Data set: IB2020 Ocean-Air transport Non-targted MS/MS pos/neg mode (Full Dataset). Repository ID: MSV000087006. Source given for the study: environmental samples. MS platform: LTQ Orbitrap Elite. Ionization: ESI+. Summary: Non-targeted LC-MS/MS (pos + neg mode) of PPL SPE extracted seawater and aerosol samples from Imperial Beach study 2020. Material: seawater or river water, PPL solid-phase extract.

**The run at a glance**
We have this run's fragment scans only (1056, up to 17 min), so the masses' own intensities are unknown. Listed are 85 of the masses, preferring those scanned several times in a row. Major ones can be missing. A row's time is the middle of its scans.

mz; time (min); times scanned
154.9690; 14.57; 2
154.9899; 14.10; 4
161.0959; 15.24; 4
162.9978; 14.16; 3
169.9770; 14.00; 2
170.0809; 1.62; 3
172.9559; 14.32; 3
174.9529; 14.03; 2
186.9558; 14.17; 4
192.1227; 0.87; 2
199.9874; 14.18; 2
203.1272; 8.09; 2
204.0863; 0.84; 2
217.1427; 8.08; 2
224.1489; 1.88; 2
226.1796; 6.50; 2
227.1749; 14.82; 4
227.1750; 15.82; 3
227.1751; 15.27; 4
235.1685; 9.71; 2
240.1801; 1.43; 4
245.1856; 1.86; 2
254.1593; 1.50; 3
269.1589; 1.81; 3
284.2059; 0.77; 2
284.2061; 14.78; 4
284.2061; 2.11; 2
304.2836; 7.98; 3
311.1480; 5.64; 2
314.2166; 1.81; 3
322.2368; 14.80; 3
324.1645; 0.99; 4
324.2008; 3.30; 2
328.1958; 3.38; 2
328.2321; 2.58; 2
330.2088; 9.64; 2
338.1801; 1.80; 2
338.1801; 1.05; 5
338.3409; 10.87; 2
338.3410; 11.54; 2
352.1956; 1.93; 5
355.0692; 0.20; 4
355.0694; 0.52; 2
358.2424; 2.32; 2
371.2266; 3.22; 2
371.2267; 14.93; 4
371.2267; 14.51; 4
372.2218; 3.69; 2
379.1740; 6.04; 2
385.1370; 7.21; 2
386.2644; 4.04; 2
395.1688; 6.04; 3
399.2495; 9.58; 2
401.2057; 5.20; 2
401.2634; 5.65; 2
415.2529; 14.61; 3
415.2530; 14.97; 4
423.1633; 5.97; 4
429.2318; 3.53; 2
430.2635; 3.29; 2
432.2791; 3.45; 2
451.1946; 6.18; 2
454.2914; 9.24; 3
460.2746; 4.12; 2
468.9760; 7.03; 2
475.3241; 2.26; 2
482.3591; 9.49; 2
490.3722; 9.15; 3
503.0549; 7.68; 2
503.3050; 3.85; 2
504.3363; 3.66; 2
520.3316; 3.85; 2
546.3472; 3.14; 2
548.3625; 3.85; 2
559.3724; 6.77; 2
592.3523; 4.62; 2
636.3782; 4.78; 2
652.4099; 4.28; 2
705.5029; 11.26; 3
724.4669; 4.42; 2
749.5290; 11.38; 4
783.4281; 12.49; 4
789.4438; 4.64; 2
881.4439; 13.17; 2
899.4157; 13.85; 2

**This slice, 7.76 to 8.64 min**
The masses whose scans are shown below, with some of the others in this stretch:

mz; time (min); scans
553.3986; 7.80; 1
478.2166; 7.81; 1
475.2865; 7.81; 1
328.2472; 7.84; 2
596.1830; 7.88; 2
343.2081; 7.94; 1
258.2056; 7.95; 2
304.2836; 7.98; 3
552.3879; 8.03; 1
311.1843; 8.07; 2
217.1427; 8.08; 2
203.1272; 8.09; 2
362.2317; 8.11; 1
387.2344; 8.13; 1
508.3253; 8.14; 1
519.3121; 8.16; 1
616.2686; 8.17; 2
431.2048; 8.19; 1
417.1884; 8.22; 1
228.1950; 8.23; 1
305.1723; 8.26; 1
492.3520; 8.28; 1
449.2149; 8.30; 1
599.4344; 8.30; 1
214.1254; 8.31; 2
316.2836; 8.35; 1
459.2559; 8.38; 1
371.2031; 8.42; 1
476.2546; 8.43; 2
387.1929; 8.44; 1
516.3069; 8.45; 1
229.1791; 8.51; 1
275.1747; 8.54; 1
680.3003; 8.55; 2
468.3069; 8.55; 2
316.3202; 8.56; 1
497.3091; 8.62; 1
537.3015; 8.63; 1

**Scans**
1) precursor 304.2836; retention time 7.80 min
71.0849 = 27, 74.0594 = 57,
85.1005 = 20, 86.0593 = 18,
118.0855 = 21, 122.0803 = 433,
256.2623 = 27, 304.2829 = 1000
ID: The ion is C17H38NO3+.
Assigned peaks:
71.0849 = C5H11+
74.0594 = C3H8NO+
85.1005 = C6H13+
86.0593 = C4H8NO+
118.0855 = C5H12NO2+
122.0803 = C4H12NO3+
256.2623 = C16H34NO+ (loss of CH4O2)
304.2829 = C17H38NO3+ precursor

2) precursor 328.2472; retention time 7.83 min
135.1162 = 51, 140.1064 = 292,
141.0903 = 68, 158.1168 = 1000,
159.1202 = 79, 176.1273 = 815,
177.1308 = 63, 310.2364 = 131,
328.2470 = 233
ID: Level 2: C18H33NO4 | [M+H]+ | CC(C)CC1NC(=O)CCCCCCCC(C)OC(=O)CC1O Stereochemistry is not determined.
Assigned peaks:
135.1162 = C10H15+
140.1064 = C8H14NO+
158.1168 = C8H16NO2+
176.1273 = C8H18NO3+
310.2364 = C18H32NO3+ (loss of H2O)
328.2470 = C18H34NO4+ precursor

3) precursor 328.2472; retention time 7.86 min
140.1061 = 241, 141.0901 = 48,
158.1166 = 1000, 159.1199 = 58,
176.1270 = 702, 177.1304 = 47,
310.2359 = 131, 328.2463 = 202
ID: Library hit: CC(C)CC1NC(=O)CCCCCCCC(C)OC(=O)CC1O; C18H33NO4; [M+H]+. Regioisomers cannot be ruled out by MS2.
Assigned peaks:
140.1061 = C8H14NO+
158.1166 = C8H16NO2+
176.1270 = C8H18NO3+
310.2359 = C18H32NO3+ (loss of H2O)
328.2463 = C18H34NO4+ precursor

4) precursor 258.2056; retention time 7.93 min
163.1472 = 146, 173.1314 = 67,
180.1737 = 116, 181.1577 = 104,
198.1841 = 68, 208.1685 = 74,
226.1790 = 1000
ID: Likely formula C14H27NO3 ([M+H]+, ion C14H28NO3+). Likely class: Fatty Acyls.
Chance of each structure for C14H27NO3 [M+H]+:
COC(=O)CCCCCCCCCCCC(N)=O (in silico) 0.08
14-amino-14-oxotetradecanoic acid, NC(=O)CCCCCCCCCCCCC(=O)O (in silico) 0.03
something else 0.89
Assigned peaks:
163.1472 = C12H19+
173.1314 = C13H17+
180.1737 = C12H22N+ (loss of C2H6O3)
181.1577 = C12H21O+ (loss of C2H7NO2)
198.1841 = C12H24NO+ (loss of C2H4O2)
208.1685 = C13H22NO+
226.1790 = C13H24NO2+ (loss of CH4O)

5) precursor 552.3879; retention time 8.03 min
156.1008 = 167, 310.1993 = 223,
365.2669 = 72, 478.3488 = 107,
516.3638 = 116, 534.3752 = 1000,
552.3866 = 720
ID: Ion formula probably C31H54NO7+.
Assigned peaks:
156.1008 = C8H14NO2+
310.1993 = C17H28NO4+
365.2669 = C22H37O4+
478.3488 = C28H48NO5+ (loss of C3H6O2)
516.3638 = C31H50NO5+ (loss of 2 H2O)
534.3752 = C31H52NO6+ (loss of H2O)
552.3866 = C31H54NO7+ precursor

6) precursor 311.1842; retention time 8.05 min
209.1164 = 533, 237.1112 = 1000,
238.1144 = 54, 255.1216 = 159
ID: Likely formula C17H26O5 ([M+H]+, ion C17H27O5+).
Assigned peaks:
209.1164 = C12H17O3+
237.1112 = C13H17O4+ (loss of C4H10O)
255.1216 = C13H19O5+ (loss of C4H8)

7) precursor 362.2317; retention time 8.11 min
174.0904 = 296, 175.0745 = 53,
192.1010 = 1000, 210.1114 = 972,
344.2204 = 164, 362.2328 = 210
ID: Likely formula C21H31NO4 ([M+H]+, ion C21H32NO4+).
Assigned peaks:
174.0904 = C11H12NO+
175.0745 = C11H11O2+
192.1010 = C11H14NO2+
210.1114 = C11H16NO3+
344.2204 = C21H30NO3+ (loss of H2O)
362.2328 = C21H32NO4+ precursor

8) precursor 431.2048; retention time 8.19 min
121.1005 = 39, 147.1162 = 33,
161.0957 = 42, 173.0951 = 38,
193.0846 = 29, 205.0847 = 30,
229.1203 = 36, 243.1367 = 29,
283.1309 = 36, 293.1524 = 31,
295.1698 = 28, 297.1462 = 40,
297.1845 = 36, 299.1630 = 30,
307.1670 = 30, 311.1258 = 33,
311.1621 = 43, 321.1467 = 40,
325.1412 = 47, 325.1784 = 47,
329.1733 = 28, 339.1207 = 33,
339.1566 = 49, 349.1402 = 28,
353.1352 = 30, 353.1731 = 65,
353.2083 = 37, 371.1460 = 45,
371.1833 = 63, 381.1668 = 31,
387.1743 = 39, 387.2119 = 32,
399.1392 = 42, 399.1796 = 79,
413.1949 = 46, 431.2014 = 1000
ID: Ion formula probably C24H31O7+. Another ion of the same compound would help confirm this.
Assigned peaks:
121.1005 = C9H13+
147.1162 = C11H15+
161.0957 = C11H13O+
173.0951 = C12H13O+
193.0846 = C11H13O3+
205.0847 = C12H13O3+
229.1203 = C15H17O2+
243.1367 = C16H19O2+
283.1309 = C18H19O3+
293.1524 = C20H21O2+
297.1462 = C19H21O3+
299.1630 = C19H23O3+
307.1670 = C21H23O2+
311.1258 = C19H19O4+
311.1621 = C20H23O3+
321.1467 = C21H21O3+
325.1412 = C20H21O4+
325.1784 = C21H25O3+
329.1733 = C20H25O4+
339.1566 = C21H23O4+ (loss of C3H8O3)
349.1402 = C22H21O4+
353.1352 = C21H21O5+
353.1731 = C22H25O4+ (loss of C2H6O3)
353.2083 = C23H29O3+ (loss of CH2O4)
371.1460 = C21H23O6+ (loss of C3H8O)
371.1833 = C22H27O5+ (loss of C2H4O2)
381.1668 = C23H25O5+
431.2014 = C24H31O7+ precursor

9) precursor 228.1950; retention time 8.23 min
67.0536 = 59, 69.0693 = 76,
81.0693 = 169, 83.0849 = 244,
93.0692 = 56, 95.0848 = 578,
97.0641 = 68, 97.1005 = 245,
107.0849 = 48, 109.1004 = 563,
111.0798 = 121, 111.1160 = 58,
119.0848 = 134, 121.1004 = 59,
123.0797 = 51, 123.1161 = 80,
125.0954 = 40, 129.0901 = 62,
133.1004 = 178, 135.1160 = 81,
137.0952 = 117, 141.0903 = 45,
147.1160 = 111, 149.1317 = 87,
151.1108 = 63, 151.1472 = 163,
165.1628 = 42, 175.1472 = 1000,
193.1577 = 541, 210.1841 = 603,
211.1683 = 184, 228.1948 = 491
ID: The ion is C13H26NO2+. Likely class: Fatty Acyls.
Assigned peaks:
67.0536 = C5H7+
69.0693 = C5H9+
81.0693 = C6H9+
83.0849 = C6H11+
93.0692 = C7H9+
95.0848 = C7H11+
97.0641 = C6H9O+
97.1005 = C7H13+
107.0849 = C8H11+
109.1004 = C8H13+
111.0798 = C7H11O+
111.1160 = C8H15+
119.0848 = C9H11+
121.1004 = C9H13+
123.0797 = C8H11O+
123.1161 = C9H15+
125.0954 = C8H13O+
129.0901 = C7H13O2+ (loss of C6H13N)
133.1004 = C10H13+
135.1160 = C10H15+
141.0903 = C8H13O2+ (loss of C5H13N)
147.1160 = C11H15+
149.1317 = C11H17+
151.1108 = C10H15O+
151.1472 = C11H19+ (loss of C2H7NO2)
165.1628 = C12H21+ (loss of CH5NO2)
175.1472 = C13H19+ (loss of 2 H2O + NH3)
193.1577 = C13H21O+ (loss of H2O + NH3)
210.1841 = C13H24NO+ (loss of H2O)
211.1683 = C13H23O2+ (loss of NH3)
228.1948 = C13H26NO2+ precursor

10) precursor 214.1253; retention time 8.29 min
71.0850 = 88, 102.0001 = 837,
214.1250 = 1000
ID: Best structure, with high confidence: Octhilinone, CCCCCCCCn1sccc1=O (C11H19NOS, [M+H]+).
Chance of each structure for C11H19NOS [M+H]+:
Octhilinone, CCCCCCCCn1sccc1=O 0.97
something else 0.03
Assigned peaks:
71.0850 = C5H11+ (piece *CCCCC)
102.0001 = C3H4NOS+
214.1250 = C11H20NOS+ precursor

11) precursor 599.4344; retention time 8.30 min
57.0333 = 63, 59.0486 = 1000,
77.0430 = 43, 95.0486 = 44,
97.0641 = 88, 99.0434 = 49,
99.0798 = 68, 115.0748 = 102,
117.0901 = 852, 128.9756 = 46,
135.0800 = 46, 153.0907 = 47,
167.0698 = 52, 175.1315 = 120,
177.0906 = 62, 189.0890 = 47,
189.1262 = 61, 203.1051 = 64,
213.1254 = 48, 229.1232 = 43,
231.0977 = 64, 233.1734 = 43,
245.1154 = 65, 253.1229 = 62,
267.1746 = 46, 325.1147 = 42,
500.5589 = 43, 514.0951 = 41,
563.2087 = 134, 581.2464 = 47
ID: Level 3: C30H62O11 | [M+H]+ | PPG (10) or isomer | C(OC(C)COC(C)COC(C)COC(C)COC(C)CO)C(C)OCC(C)OCC(C)OCC(C)OCC(C)O.
Assigned peaks:
57.0333 = C3H5O+
59.0486 = C3H7O+
99.0798 = C6H11O+
115.0748 = C6H11O2+
117.0901 = C6H13O2+
175.1315 = C9H19O3+
233.1734 = C12H25O4+

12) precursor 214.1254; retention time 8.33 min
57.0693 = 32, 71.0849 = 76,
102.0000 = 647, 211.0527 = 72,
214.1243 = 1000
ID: Best structure, with high confidence: Octhilinone, CCCCCCCCn1sccc1=O (C11H19NOS, [M+H]+).
Chance of each structure for C11H19NOS [M+H]+:
Octhilinone, CCCCCCCCn1sccc1=O 0.97
something else 0.03
Assigned peaks:
57.0693 = C4H9+ (piece *CCCC)
71.0849 = C5H11+ (piece *CCCCC)
102.0000 = C3H4NOS+
214.1243 = C11H20NOS+ precursor

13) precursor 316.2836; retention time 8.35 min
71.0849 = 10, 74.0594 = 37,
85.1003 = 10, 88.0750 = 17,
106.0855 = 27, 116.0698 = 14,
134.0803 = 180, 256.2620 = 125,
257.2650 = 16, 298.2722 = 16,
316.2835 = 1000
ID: Likely formula C18H37NO3 ([M+H]+, ion C18H38NO3+).
Assigned peaks:
71.0849 = C5H11+
74.0594 = C3H8NO+
85.1003 = C6H13+
88.0750 = C4H10NO+
106.0855 = C4H12NO2+
116.0698 = C5H10NO2+
134.0803 = C5H12NO3+
256.2620 = C16H34NO+ (loss of C2H4O2)
298.2722 = C18H36NO2+ (loss of H2O)
316.2835 = C18H38NO3+ precursor

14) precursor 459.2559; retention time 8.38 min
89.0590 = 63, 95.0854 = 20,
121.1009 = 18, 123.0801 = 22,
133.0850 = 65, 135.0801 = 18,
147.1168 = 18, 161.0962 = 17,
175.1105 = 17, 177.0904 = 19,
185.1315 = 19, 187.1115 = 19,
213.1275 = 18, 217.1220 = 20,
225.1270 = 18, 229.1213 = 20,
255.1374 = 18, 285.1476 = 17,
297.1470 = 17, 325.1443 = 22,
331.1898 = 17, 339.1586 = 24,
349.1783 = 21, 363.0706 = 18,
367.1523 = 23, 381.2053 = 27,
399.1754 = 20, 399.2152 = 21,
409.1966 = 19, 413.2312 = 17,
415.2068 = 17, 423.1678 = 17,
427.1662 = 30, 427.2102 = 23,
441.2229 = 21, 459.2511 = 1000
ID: Low-mass fragments fit 133.0850 C6H13O3+, 123.0801 C8H11O+, 95.0854 C7H11+, 89.0590 C4H9O2+. Possible markers: 133.0850 (polyethylene glycol unit), 89.0590 (polyethylene glycol unit).

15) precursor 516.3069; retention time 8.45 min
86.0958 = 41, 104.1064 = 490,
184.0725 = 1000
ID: Lipid: LPC 18:4 (C26H46NO7P, [M+H]+). The chain is known only by its carbons and double bonds.
Assigned peaks:
86.0958 = C5H12N+
104.1064 = C5H14NO+
184.0725 = C5H15NO4P+

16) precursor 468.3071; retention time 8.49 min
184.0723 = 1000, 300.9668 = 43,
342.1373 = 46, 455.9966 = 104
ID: [M+H]+ of LPC 14:0, C22H46NO7P (rule-based lipid annotation).
Assigned peaks:
184.0723 = C5H15NO4P+

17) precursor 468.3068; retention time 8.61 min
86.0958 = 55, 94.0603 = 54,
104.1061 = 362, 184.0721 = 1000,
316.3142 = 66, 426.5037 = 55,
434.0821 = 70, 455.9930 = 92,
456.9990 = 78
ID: Lipid: LPC 14:0 (C22H46NO7P, [M+H]+). The spectrum gives chain length, not branching or attachment site.
Assigned peaks:
86.0958 = C5H12N+
104.1061 = C5H14NO+
184.0721 = C5H15NO4P+

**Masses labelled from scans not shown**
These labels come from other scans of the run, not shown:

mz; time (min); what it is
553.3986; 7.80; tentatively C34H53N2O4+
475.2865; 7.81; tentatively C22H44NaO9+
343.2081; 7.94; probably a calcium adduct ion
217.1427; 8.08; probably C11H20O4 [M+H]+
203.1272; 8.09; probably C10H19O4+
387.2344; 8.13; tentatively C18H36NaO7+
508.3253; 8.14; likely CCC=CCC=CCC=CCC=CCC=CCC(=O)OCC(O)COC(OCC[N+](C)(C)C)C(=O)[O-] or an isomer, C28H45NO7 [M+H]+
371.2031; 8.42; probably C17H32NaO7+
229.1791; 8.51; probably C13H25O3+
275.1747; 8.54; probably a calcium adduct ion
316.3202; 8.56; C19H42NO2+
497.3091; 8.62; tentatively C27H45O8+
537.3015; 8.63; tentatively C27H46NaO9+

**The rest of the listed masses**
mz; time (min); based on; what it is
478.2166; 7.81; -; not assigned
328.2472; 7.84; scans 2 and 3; putatively CC(C)CC1NC(=O)CCCCCCCC(C)OC(=O)CC1O, C18H33NO4 [M+H]+
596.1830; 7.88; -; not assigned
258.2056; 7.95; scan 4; probably C14H27NO3 [M+H]+
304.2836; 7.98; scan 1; C17H38NO3+
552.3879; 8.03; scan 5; tentatively C31H54NO7+
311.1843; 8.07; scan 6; probably C17H26O5 [M+H]+
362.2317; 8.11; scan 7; probably C21H31NO4 [M+H]+
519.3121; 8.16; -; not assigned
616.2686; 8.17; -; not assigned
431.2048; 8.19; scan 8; tentatively C24H31O7+
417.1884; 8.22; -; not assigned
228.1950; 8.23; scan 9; C13H26NO2+
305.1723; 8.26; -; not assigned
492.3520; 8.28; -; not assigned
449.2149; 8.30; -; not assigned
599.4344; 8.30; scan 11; tentatively PPG (10) or an isomer, C30H62O11 [M+H]+, usually a lab contaminant
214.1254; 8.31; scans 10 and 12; Octhilinone, C11H19NOS [M+H]+, usually a lab contaminant
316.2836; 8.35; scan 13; probably C18H37NO3 [M+H]+
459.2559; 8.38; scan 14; not assigned
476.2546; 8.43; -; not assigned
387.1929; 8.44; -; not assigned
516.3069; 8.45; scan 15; LPC 18:4, C26H46NO7P [M+H]+
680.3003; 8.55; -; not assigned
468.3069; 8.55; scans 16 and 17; LPC 14:0, C22H46NO7P [M+H]+